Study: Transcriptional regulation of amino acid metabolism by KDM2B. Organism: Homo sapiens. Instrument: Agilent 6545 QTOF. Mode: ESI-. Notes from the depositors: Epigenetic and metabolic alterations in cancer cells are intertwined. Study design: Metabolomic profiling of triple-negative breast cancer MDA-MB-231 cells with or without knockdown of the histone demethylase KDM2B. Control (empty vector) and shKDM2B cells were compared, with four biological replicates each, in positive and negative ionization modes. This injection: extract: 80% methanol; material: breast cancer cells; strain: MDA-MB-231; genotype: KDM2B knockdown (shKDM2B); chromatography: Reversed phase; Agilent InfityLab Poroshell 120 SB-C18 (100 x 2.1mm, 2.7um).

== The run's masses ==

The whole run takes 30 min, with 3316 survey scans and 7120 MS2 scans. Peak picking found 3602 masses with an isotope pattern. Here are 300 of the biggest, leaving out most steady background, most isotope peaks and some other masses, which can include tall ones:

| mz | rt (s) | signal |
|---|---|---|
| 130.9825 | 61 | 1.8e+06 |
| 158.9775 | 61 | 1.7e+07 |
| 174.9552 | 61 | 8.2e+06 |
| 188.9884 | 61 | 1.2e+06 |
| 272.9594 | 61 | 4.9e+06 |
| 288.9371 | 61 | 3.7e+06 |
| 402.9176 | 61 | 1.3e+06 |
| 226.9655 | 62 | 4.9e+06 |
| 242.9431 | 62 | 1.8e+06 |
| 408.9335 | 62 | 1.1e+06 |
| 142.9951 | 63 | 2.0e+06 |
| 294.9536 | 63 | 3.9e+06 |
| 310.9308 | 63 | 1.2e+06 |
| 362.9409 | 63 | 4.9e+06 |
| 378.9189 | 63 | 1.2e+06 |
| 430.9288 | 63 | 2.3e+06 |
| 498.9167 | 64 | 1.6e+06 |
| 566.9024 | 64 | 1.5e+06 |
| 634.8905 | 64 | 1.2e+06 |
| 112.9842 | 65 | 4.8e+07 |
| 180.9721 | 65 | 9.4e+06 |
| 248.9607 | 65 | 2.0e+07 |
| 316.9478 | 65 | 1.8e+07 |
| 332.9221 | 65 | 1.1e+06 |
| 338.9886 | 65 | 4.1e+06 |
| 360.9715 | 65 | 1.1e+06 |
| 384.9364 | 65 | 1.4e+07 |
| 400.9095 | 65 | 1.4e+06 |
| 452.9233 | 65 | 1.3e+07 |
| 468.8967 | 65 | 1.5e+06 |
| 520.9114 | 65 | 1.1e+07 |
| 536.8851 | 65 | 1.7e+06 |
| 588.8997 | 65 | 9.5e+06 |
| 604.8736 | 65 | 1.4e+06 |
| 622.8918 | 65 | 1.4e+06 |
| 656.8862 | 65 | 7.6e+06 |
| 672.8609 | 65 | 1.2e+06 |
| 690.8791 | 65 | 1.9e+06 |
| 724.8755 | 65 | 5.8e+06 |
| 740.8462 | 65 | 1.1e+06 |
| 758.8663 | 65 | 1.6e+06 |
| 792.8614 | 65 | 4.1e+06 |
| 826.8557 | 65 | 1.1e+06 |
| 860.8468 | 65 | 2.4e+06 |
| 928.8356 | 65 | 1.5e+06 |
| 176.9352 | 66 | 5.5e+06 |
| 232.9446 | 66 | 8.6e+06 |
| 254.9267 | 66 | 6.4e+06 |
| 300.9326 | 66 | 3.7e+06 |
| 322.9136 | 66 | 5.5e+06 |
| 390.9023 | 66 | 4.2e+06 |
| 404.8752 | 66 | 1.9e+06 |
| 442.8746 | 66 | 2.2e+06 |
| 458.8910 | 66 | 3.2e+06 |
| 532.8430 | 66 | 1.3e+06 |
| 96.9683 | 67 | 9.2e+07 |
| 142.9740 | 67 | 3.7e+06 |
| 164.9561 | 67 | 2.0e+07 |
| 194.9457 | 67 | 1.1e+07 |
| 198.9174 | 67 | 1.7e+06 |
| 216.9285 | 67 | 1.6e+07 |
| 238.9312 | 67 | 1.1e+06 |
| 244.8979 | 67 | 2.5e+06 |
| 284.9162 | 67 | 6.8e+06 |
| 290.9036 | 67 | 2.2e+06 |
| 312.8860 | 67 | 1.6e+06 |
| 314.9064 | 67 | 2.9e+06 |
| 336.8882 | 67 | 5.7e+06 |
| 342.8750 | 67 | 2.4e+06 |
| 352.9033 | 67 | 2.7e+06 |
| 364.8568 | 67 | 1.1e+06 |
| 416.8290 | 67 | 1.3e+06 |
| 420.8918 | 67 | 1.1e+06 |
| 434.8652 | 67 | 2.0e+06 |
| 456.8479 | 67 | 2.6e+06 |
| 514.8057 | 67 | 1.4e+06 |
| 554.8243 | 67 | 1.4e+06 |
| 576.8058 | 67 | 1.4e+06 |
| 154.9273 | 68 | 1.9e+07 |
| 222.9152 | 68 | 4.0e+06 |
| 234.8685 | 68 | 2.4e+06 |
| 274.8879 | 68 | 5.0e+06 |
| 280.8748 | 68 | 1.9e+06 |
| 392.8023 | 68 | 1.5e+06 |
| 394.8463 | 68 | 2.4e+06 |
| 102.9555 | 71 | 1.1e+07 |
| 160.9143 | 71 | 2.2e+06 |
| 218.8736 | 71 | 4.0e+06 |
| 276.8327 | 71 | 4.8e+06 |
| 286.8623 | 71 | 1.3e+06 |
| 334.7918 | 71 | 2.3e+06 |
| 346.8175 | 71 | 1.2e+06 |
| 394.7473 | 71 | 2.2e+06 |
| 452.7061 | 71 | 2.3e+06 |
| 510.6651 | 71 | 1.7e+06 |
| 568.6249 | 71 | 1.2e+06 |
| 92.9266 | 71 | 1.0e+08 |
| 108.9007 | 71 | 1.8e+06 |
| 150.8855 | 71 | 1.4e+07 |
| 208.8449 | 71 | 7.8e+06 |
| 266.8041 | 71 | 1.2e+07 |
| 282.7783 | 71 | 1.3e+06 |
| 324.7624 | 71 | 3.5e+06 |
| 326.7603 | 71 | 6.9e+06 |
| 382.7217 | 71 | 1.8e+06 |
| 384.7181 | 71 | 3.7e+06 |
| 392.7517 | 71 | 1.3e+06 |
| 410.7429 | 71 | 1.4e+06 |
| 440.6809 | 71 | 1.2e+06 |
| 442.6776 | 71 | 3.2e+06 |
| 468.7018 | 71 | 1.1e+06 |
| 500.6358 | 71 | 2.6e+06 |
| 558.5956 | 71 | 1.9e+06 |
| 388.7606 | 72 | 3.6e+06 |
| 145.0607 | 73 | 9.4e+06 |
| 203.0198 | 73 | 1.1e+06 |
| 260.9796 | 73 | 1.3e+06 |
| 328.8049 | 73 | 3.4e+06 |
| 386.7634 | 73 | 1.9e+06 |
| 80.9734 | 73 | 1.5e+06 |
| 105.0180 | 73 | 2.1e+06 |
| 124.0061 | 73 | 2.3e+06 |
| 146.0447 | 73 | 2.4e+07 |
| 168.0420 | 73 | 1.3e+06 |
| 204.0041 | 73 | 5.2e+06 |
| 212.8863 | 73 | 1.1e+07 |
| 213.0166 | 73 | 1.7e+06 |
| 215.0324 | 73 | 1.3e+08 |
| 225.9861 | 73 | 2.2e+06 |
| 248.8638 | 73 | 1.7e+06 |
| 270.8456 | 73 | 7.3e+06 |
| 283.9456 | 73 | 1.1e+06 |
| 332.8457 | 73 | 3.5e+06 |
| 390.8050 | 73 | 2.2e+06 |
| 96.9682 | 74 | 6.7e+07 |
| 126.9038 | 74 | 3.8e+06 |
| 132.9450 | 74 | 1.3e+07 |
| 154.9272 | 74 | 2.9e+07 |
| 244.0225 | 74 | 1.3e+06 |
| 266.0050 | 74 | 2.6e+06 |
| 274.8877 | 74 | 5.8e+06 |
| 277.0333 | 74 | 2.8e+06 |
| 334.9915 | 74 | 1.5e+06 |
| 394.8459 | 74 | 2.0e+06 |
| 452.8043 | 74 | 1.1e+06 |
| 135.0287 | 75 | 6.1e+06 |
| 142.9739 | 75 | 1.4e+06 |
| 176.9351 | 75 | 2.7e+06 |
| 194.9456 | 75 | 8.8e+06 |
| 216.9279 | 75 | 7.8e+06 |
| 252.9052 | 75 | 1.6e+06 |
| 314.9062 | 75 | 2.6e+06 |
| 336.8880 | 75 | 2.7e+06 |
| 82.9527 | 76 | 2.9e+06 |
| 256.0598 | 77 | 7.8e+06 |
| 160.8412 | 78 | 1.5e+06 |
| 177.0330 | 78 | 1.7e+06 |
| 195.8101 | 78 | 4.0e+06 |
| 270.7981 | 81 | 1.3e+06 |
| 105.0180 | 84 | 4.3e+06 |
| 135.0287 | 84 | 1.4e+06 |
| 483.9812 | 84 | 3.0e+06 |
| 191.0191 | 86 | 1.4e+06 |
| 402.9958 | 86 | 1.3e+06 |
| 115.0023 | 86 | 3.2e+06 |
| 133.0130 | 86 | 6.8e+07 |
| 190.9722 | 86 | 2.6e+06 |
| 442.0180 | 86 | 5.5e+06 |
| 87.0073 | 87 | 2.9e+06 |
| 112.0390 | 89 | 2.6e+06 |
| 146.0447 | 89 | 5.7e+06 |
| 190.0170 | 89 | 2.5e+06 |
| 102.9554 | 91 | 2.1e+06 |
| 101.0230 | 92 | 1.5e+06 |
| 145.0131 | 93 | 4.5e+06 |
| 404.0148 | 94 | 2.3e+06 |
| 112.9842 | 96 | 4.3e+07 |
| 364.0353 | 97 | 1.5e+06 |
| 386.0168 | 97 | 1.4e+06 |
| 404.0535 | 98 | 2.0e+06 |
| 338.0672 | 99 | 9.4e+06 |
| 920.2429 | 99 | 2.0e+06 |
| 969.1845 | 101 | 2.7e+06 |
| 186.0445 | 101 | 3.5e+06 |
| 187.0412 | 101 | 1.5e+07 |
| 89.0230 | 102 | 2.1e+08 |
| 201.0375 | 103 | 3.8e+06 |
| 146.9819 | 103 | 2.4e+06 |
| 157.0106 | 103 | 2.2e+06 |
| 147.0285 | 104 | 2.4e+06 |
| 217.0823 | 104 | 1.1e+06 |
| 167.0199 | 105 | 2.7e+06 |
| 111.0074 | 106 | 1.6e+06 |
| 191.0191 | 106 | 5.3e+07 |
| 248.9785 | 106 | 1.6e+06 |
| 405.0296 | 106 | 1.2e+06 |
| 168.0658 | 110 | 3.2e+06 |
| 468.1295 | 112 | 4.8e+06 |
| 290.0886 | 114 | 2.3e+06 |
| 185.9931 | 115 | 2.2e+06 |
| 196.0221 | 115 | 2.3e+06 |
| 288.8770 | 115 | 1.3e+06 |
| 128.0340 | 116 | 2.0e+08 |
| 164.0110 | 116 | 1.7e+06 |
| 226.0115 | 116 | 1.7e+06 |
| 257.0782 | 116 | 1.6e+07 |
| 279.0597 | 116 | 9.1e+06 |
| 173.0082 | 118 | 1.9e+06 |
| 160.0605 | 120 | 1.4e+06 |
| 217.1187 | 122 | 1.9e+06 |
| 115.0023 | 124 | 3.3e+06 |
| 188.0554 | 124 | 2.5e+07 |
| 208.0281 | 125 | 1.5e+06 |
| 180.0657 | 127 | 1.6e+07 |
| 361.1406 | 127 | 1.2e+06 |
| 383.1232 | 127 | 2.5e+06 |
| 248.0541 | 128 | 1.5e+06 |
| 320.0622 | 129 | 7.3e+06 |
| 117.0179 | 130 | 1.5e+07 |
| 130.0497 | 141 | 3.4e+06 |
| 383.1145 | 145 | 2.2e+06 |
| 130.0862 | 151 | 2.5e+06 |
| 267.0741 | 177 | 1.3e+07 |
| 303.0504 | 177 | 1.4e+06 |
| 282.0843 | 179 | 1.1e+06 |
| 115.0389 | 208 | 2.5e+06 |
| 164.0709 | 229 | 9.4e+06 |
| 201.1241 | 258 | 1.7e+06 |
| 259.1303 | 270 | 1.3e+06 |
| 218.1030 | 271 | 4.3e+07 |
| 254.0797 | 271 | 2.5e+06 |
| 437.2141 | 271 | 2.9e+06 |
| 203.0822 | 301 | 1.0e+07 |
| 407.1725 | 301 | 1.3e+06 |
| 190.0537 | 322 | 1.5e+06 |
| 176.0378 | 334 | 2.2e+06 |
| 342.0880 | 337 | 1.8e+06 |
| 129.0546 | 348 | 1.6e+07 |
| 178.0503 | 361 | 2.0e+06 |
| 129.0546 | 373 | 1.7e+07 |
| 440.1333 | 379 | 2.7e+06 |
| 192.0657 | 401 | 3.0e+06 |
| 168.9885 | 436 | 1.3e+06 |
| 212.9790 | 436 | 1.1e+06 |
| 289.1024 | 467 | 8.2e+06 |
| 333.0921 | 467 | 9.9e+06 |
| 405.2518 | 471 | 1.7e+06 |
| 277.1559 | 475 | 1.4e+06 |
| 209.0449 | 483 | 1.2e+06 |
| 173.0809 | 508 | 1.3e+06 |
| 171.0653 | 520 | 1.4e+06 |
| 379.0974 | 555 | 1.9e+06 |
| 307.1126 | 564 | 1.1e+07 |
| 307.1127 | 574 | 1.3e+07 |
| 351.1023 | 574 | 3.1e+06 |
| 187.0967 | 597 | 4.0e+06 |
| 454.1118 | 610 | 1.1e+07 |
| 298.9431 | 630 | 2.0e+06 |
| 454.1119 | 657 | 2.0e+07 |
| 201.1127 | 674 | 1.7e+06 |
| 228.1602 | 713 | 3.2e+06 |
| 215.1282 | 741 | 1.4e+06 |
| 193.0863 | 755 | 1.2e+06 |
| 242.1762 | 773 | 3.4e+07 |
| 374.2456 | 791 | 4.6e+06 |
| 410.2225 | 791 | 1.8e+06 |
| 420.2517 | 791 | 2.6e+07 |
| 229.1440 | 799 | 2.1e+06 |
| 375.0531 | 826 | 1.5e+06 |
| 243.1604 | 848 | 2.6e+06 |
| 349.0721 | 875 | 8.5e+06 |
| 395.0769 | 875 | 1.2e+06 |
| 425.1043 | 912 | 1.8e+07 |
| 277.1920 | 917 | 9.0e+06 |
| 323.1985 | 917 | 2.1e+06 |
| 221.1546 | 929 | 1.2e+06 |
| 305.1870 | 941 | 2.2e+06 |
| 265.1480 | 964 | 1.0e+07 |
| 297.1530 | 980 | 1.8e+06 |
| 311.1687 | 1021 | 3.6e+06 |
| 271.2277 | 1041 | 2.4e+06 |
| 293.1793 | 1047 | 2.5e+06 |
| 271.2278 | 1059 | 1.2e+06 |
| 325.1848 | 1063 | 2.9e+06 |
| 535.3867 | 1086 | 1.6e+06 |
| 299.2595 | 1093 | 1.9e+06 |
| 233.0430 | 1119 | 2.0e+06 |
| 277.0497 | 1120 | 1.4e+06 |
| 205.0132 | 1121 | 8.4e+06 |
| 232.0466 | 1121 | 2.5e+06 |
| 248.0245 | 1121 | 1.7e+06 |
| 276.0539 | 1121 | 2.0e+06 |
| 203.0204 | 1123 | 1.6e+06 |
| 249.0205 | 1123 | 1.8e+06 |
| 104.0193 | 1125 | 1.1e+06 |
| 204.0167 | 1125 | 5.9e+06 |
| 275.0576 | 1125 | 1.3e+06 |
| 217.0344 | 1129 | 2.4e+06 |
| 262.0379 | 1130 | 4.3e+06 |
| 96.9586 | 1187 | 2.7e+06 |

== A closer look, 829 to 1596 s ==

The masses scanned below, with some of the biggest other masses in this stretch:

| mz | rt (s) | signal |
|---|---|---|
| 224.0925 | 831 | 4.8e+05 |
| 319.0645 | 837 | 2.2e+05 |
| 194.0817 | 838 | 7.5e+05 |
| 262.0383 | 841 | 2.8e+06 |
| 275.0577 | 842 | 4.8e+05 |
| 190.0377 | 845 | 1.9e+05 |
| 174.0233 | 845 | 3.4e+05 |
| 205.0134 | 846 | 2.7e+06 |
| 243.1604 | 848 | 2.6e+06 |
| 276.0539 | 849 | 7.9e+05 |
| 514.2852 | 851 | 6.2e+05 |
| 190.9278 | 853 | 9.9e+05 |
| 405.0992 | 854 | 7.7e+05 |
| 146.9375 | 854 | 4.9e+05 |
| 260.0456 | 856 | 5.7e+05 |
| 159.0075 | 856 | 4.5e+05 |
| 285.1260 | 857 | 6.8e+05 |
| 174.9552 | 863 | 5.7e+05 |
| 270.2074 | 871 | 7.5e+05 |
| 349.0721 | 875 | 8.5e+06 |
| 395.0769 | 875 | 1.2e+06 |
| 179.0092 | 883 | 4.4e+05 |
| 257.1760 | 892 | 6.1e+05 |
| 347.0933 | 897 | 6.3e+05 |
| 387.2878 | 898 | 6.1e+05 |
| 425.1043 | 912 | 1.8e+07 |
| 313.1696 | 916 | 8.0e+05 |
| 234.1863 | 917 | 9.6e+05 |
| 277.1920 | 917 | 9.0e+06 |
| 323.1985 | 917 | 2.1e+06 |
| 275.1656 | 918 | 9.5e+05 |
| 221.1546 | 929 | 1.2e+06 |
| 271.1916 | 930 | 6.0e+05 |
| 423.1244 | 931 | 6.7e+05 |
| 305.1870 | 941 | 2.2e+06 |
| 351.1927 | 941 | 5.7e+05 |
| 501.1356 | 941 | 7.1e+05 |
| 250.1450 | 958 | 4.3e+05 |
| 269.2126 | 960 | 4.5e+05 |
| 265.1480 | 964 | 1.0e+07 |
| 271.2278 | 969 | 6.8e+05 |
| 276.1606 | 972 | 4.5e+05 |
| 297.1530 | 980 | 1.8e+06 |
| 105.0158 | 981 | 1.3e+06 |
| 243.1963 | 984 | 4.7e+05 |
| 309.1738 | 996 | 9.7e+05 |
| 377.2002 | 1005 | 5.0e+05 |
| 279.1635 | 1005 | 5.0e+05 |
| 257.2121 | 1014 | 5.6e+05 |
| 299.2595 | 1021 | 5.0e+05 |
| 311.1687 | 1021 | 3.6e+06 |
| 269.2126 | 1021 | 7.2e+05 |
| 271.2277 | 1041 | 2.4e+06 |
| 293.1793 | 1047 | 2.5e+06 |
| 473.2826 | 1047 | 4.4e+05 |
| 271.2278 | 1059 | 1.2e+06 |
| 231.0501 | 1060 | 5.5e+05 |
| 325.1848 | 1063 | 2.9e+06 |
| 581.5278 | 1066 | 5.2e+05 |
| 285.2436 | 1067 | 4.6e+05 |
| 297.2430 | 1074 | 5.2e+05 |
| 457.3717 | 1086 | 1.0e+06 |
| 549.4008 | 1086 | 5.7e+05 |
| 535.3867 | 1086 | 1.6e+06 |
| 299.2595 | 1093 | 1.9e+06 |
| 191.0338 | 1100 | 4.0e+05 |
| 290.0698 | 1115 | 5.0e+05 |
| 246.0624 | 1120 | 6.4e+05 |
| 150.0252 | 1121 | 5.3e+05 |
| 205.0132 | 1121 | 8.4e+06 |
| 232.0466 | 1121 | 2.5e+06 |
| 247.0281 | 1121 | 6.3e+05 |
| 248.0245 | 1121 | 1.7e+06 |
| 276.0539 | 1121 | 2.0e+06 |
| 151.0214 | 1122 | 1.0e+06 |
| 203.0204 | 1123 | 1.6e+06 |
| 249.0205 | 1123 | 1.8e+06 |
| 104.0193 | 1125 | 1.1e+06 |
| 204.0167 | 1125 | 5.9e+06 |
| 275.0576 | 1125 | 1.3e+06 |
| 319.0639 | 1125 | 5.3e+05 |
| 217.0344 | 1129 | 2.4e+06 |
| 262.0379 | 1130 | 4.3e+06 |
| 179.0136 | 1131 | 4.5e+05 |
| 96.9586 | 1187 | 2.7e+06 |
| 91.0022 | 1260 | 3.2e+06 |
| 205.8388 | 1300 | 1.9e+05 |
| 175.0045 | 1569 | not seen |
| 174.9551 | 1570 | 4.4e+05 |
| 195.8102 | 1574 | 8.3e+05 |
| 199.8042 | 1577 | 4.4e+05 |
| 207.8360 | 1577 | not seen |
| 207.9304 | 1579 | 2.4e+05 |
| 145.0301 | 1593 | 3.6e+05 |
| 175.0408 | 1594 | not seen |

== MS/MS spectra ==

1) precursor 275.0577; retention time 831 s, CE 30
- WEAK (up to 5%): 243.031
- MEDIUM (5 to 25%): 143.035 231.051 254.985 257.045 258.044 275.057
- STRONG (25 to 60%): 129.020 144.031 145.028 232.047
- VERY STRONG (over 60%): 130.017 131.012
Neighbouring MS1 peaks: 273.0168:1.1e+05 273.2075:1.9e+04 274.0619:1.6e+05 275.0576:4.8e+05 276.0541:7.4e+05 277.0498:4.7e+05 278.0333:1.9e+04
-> Reads as nickel adduct ion (NiC12H15N3O-). Estimated probability 0.51.

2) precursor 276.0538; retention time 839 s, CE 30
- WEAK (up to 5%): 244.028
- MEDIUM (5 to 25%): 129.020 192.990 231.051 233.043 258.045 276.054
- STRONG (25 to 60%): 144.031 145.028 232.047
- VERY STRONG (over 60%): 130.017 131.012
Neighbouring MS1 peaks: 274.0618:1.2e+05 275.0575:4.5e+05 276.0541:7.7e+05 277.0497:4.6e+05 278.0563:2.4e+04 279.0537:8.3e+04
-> Formula candidates: C13H11ClN3O2-, score 0.34.

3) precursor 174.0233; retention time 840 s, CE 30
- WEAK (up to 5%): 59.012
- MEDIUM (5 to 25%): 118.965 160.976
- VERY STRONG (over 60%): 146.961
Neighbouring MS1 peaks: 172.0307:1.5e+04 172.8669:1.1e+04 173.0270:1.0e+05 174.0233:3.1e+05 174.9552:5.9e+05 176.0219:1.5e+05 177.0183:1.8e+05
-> Reads as inorganic or metal-containing ion. Estimated probability 0.80.

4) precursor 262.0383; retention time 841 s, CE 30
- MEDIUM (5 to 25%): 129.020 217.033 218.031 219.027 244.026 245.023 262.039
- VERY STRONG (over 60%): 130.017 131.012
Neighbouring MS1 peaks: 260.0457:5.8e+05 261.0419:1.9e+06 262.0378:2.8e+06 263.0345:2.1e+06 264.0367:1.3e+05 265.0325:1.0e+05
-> Reads as metal adduct ion. Estimated probability 0.60.

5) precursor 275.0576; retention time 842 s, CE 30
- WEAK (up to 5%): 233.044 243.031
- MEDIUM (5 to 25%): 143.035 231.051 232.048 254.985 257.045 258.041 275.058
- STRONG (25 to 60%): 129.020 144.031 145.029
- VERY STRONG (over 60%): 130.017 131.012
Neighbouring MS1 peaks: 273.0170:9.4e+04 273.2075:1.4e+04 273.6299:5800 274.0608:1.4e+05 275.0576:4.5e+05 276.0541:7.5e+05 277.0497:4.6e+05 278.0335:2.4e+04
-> Reads as nickel adduct ion (NiC12H15N3O-). Estimated probability 0.51.

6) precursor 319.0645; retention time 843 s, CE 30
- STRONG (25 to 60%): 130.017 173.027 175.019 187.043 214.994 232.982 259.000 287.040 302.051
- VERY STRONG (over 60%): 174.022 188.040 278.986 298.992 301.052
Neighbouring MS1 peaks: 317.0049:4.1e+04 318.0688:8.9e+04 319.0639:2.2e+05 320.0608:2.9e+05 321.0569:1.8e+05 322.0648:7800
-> Precursor loses H2O to 301.052.

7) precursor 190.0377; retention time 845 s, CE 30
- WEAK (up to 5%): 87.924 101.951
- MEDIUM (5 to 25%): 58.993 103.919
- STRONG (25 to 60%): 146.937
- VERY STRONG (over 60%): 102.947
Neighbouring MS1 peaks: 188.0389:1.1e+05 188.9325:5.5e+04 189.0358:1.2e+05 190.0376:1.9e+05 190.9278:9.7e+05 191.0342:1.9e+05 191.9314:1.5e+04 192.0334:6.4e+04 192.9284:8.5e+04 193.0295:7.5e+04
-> Reads as inorganic or metal-containing ion. Estimated probability 0.80.

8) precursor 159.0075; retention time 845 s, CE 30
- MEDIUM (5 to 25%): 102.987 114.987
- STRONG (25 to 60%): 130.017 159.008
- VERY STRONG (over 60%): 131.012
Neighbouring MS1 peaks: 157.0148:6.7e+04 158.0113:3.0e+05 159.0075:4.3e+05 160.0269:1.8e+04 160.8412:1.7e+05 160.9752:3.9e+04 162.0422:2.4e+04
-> Likely formula C9H4O3 ([M-H]-, ion C9H3O3-). Estimated probability 0.84.

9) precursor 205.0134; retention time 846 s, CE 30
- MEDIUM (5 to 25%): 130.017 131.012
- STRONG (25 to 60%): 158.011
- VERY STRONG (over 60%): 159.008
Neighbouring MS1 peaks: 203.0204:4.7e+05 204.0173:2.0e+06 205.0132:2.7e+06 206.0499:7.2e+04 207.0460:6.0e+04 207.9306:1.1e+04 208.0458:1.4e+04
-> Best ion formula, uncertain: C10H5O5-. Another ion of the same compound would help confirm this. Estimated probability 0.77.

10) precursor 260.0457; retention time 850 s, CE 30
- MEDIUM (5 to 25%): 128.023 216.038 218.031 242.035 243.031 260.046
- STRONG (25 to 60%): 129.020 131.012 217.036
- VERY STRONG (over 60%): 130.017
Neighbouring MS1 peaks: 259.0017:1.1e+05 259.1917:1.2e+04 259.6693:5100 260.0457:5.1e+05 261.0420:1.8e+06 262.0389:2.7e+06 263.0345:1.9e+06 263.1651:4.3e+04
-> Not annotated.

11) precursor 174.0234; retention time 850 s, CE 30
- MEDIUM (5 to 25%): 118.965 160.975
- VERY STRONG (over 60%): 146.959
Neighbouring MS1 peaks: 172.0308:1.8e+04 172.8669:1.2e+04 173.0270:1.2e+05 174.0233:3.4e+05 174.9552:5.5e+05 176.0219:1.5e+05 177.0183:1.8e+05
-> Reads as inorganic or metal-containing ion. Estimated probability 0.80.

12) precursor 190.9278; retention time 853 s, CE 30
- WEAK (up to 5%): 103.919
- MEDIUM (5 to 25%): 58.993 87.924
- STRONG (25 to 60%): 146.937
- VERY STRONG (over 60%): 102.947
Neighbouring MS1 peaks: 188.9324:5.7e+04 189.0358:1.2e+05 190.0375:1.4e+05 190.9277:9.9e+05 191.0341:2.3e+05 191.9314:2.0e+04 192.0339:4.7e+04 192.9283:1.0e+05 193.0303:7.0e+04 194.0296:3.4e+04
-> Reads as inorganic or metal-containing ion. Estimated probability 0.80.

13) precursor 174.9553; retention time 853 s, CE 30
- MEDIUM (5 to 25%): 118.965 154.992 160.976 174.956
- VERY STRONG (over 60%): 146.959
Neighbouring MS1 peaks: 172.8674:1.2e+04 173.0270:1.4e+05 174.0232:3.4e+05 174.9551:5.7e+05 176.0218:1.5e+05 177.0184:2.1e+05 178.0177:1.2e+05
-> Reads as calcium adduct ion (CaC3H3O6-). A better scan would help confirm this. Estimated probability 0.86.

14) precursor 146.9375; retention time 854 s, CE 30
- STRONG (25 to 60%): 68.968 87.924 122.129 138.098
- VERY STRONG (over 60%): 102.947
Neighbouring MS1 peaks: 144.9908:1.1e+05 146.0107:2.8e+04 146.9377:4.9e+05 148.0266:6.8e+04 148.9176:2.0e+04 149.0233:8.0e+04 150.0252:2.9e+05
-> Reads as inorganic or metal-containing ion. Estimated probability 0.65.

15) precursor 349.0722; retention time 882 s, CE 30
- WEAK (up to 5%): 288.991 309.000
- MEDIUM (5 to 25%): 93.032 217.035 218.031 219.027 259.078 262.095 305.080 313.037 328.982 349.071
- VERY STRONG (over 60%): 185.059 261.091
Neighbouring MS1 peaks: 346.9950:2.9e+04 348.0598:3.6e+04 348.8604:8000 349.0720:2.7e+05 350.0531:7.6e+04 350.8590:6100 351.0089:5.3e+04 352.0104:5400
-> Likely formula C20H14O6 ([M-H]-, ion C20H13O6-). Estimated probability 0.94. Class: Benzene and substituted derivatives.
Structure candidates for C20H14O6 [M-H]-, most likely first:
  4-[4-(4-carboxyphenoxy)phenoxy]benzoic acid, O=C(O)c1ccc(Oc2ccc(Oc3ccc(C(=O)O)cc3)cc2)cc1, p=0.08
  4-[3-(4-carboxyphenoxy)phenoxy]benzoic acid, O=C(O)c1ccc(Oc2cccc(Oc3ccc(C(=O)O)cc3)c2)cc1, p=0.05
  not listed, p=0.87

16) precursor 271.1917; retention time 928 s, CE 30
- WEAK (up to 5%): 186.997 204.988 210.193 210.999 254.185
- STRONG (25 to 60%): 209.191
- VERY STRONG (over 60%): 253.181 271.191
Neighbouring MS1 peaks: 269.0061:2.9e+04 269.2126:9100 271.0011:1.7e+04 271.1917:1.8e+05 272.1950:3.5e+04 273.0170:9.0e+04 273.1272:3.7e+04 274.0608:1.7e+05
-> Best ion formula, uncertain: C15H27O4-. This spectrum alone may not be enough to confirm it.

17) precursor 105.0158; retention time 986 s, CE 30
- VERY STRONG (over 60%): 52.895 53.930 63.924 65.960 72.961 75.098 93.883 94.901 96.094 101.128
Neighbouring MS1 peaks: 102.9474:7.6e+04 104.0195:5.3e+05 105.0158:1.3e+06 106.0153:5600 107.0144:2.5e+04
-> Reads as inorganic or metal-containing ion. Estimated probability 0.65.

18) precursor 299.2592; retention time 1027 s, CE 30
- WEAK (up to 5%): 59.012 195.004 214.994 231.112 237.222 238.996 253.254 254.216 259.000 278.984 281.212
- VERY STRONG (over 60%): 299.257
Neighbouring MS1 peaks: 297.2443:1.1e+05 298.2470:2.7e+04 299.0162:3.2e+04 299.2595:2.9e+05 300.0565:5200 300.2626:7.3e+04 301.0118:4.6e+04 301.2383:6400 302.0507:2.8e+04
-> Best ion formula, uncertain: C18H35O3-.

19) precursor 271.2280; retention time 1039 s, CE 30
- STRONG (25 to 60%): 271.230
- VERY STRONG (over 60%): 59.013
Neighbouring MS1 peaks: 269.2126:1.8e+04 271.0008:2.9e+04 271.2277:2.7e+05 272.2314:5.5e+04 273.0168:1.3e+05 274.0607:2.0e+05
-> The ion is C16H31O3-. Estimated probability 0.98. Class: Fatty Acyls.

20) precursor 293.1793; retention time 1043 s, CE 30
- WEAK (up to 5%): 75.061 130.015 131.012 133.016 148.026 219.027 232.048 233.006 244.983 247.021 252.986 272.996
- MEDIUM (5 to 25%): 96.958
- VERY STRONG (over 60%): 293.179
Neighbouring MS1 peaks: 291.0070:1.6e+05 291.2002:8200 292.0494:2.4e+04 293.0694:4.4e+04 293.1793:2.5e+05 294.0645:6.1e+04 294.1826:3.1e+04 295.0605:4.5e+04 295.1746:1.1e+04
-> Tentatively sodium-tetradecyl-sulfate, CCCCC(CC)CCC(CC(C)C)OS(=O)(=O)O or a related isomer (C14H30O4S, [M-H]-). Estimated probability 0.54. Class: Organic sulfuric acids and derivatives.

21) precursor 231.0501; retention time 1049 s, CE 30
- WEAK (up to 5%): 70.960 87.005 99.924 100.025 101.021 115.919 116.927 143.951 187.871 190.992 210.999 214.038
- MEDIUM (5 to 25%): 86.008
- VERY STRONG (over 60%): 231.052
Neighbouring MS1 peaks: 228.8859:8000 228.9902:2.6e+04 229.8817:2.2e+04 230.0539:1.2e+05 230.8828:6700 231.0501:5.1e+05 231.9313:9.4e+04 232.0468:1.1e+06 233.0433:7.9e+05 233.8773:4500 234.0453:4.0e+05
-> No annotation.

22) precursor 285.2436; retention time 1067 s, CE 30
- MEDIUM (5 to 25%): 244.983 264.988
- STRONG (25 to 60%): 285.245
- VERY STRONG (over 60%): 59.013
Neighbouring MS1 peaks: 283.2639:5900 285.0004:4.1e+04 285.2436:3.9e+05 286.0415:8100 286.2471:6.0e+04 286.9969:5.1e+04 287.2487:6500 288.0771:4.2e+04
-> The ion is C17H33O3-. Estimated probability 0.90. Class: Fatty Acyls.

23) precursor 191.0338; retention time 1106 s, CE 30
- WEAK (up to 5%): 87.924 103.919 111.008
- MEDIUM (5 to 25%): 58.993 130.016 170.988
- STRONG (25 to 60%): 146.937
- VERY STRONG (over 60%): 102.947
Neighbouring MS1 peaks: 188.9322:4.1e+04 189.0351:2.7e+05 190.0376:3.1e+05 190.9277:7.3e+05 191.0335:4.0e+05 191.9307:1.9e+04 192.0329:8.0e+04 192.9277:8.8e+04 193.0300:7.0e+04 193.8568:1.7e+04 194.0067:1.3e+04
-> Best ion formula, uncertain: C10H7O4-. Another ion of the same compound would help confirm this. Some main peaks are unassigned, so the spectrum may be mixed. The spectrum may be mixed.

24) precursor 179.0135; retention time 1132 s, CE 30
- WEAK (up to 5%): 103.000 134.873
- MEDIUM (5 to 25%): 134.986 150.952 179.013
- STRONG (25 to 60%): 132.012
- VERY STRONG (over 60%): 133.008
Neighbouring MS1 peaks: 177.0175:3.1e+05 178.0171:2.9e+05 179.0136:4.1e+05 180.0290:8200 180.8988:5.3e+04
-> Fragment formulas: 134.986 C2H3N2O3S-, 133.008 C3H5N2O2S-. Precursor ion composition C4H7N2O4S-; no structure assigned.

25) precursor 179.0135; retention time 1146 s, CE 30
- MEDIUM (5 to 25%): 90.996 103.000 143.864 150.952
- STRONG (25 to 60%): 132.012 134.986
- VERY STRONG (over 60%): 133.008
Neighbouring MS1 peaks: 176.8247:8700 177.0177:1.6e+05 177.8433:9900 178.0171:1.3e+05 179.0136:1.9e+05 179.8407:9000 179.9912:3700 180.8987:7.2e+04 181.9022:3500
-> Assigned ions: 134.986 C2H3N2O3S-, 133.008 C3H5N2O2S-. Precursor ion composition C4H7N2O4S-; no structure assigned.

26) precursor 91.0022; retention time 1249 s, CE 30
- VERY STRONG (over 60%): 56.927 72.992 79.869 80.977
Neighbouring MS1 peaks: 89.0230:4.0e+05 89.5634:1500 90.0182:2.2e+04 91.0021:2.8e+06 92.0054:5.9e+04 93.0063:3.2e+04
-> Reads as inorganic or metal-containing ion. Estimated probability 0.65.

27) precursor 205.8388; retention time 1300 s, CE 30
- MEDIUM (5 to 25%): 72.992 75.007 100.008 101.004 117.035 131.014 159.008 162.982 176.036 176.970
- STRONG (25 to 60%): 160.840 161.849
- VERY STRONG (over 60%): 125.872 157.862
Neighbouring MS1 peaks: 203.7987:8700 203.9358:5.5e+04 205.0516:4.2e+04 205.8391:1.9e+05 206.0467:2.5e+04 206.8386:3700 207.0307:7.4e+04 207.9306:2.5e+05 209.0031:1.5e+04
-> Precursor loses HPO3 to 125.872.

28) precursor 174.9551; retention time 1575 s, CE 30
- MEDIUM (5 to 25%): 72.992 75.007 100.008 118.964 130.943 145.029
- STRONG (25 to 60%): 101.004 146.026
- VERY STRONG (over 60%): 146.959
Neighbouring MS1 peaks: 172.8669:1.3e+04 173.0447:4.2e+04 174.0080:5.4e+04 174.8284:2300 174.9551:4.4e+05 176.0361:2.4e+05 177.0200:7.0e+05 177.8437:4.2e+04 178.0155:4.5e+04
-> Precursor loses CO to 146.959.

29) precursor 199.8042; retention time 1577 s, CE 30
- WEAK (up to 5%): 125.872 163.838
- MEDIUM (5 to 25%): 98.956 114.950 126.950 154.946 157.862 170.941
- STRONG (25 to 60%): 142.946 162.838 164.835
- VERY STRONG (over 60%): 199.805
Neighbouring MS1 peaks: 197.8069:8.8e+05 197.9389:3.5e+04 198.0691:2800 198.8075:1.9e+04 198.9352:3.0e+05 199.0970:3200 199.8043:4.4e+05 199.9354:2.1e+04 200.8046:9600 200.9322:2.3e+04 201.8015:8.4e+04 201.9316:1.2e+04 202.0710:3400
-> Reads as inorganic or metal-containing ion. Estimated probability 0.80.

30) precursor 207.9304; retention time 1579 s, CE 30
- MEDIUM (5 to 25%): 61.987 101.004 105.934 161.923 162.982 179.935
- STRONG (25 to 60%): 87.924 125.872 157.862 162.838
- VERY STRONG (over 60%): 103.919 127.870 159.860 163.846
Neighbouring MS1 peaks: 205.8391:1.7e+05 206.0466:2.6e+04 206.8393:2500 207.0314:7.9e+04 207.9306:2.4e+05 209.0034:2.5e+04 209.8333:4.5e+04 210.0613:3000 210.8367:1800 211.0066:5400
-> Reads as inorganic or metal-containing ion. Estimated probability 0.80.

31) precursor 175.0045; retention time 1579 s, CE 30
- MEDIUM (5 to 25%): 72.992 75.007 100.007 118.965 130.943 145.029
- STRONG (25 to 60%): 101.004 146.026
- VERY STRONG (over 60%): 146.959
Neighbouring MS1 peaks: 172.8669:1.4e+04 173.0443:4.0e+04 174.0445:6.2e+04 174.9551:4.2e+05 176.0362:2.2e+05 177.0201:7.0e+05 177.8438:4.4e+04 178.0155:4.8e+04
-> Precursor loses C2H2O3 to 101.004.

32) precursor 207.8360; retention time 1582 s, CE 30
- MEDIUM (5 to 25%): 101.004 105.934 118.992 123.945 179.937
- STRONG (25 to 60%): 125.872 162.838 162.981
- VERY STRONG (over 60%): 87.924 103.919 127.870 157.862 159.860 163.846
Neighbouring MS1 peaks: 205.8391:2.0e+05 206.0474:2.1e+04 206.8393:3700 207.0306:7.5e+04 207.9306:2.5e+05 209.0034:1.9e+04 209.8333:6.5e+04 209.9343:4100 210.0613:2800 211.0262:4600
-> Reads as inorganic or metal-containing ion. Estimated probability 0.80.

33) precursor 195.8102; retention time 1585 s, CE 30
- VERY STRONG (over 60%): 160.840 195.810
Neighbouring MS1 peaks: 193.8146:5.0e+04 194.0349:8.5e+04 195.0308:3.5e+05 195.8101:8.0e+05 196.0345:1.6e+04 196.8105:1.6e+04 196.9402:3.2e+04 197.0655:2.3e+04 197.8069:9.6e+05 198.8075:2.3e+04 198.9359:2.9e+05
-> Reads as inorganic or metal-containing ion. Estimated probability 0.80.

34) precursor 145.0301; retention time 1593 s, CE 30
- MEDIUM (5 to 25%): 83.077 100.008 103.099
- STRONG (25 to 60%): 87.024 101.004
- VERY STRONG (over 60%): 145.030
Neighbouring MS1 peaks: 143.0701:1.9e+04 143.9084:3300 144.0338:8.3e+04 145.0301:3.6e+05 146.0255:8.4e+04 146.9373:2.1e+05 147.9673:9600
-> Precursor loses CH3NO to 100.008.

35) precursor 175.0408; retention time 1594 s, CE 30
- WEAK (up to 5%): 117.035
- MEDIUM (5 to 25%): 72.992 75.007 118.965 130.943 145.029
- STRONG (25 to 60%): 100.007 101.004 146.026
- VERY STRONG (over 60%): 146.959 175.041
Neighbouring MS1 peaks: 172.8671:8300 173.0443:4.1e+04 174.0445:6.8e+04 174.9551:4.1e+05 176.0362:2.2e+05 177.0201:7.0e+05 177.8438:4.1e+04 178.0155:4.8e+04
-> Precursor loses CH2O to 145.029, C2H5NO2 to 100.007.

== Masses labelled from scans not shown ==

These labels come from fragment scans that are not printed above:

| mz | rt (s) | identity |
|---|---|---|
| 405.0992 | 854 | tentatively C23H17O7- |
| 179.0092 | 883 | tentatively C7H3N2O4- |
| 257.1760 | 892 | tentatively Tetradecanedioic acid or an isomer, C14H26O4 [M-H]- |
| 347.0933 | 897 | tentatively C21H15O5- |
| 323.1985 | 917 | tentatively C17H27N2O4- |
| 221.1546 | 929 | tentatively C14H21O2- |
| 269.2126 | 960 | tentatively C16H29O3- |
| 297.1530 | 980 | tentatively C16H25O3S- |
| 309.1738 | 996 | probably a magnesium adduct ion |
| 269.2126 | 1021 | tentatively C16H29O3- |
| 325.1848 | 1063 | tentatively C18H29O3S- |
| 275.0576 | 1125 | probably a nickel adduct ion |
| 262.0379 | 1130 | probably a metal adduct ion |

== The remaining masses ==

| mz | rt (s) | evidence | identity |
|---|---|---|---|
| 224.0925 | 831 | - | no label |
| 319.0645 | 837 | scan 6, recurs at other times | no label (perhaps background, or a peak's tail) |
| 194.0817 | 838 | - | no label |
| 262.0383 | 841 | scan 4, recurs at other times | probably a metal adduct ion (perhaps background, or a peak's tail) |
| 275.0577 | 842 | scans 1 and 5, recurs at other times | probably a nickel adduct ion (perhaps background, or a peak's tail) |
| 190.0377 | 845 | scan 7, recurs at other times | probably an inorganic or metal-containing ion (perhaps background, or a peak's tail) |
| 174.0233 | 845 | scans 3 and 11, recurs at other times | probably an inorganic or metal-containing ion (perhaps background, or a peak's tail) |
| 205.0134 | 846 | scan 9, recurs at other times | tentatively C10H5O5- (perhaps background, or a peak's tail) |
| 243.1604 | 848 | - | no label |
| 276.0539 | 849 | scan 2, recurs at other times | no label (perhaps background, or a peak's tail) |
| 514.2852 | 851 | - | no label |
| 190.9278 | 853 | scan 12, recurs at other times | probably an inorganic or metal-containing ion (perhaps background, or a peak's tail) |
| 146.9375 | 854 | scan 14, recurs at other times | probably an inorganic or metal-containing ion (perhaps background, or a peak's tail) |
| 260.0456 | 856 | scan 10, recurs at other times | no label (perhaps background, or a peak's tail) |
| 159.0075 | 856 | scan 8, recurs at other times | probably C9H4O3 [M-H]- (perhaps background, or a peak's tail) |
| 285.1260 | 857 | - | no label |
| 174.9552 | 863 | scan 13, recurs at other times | probably a calcium adduct ion (perhaps background, or a peak's tail) |
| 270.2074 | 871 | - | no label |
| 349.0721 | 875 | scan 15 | probably C20H14O6 [M-H]- |
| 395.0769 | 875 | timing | probably [M+HCOO]- of the molecule that gives 349.0721 (C20H14O6) |
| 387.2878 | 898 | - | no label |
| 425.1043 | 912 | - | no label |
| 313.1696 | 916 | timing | probably [M+Cl]- of the molecule that gives 323.1985 (tentatively C16H26N2O2) |
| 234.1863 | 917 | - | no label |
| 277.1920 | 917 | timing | probably [M-H]- of the molecule that gives 323.1985 (tentatively C16H26N2O2) |
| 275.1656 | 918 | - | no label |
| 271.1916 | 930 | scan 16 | tentatively C15H27O4- |
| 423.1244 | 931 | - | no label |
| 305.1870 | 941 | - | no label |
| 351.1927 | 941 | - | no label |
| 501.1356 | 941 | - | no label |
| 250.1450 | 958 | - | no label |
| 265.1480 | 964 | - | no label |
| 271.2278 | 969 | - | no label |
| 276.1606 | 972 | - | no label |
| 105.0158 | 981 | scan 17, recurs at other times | probably an inorganic or metal-containing ion (perhaps background, or a peak's tail) |
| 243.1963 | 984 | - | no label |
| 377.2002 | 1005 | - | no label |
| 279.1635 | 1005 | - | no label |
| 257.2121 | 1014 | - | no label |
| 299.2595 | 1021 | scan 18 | tentatively C18H35O3- |
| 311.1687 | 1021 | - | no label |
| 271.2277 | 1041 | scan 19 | C16H31O3- |
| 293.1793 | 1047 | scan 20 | tentatively sodium-tetradecyl-sulfate or an isomer, C14H30O4S [M-H]-, usually a lab contaminant |
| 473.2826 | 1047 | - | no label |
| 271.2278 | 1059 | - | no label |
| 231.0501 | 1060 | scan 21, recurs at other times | no label (perhaps background, or a peak's tail) |
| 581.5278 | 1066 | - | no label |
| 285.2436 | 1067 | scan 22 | C17H33O3- |
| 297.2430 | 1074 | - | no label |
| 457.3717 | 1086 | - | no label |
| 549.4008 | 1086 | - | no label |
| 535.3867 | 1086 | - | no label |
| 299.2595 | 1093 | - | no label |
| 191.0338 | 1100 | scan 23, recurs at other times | tentatively C10H7O4- (the spectrum may be mixed) (perhaps background, or a peak's tail) |
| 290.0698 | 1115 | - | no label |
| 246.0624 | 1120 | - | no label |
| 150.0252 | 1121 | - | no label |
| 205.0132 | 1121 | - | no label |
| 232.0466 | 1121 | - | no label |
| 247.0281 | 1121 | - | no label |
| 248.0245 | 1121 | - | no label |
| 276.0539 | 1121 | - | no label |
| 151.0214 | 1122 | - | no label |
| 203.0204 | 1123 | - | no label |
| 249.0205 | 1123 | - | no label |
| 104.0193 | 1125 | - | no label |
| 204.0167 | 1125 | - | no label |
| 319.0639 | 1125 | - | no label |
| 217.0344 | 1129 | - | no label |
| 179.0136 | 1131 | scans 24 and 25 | C4H7N2O4S- |
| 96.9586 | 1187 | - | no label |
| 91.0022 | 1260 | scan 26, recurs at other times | probably an inorganic or metal-containing ion (perhaps background, or a peak's tail) |
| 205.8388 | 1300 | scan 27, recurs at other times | no label (perhaps background, or a peak's tail) |
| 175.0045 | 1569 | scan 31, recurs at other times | no label (perhaps background, or a peak's tail) |
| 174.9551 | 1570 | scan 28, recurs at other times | no label (perhaps background, or a peak's tail) |
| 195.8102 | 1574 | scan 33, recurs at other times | probably an inorganic or metal-containing ion (perhaps background, or a peak's tail) |
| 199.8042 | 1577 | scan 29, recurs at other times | probably an inorganic or metal-containing ion (perhaps background, or a peak's tail) |
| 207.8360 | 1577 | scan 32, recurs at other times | probably an inorganic or metal-containing ion (not in the survey scan, so doubtful) (perhaps background, or a peak's tail) |
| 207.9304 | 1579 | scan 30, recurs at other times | probably an inorganic or metal-containing ion (perhaps background, or a peak's tail) |
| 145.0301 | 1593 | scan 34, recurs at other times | no label (perhaps background, or a peak's tail) |
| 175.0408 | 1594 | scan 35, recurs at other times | no label (perhaps background, or a peak's tail) |

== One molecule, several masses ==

- At 875 s, 2 masses probably come from one molecule, C20H14O6: 349.0721 [M-H]- and 395.0769 [M+HCOO]-.
- At 917 s, 3 masses probably come from one molecule, C16H26N2O2: 323.1985 [M+HCOO]-, 277.1920 [M-H]- and 313.1696 [M+Cl]-.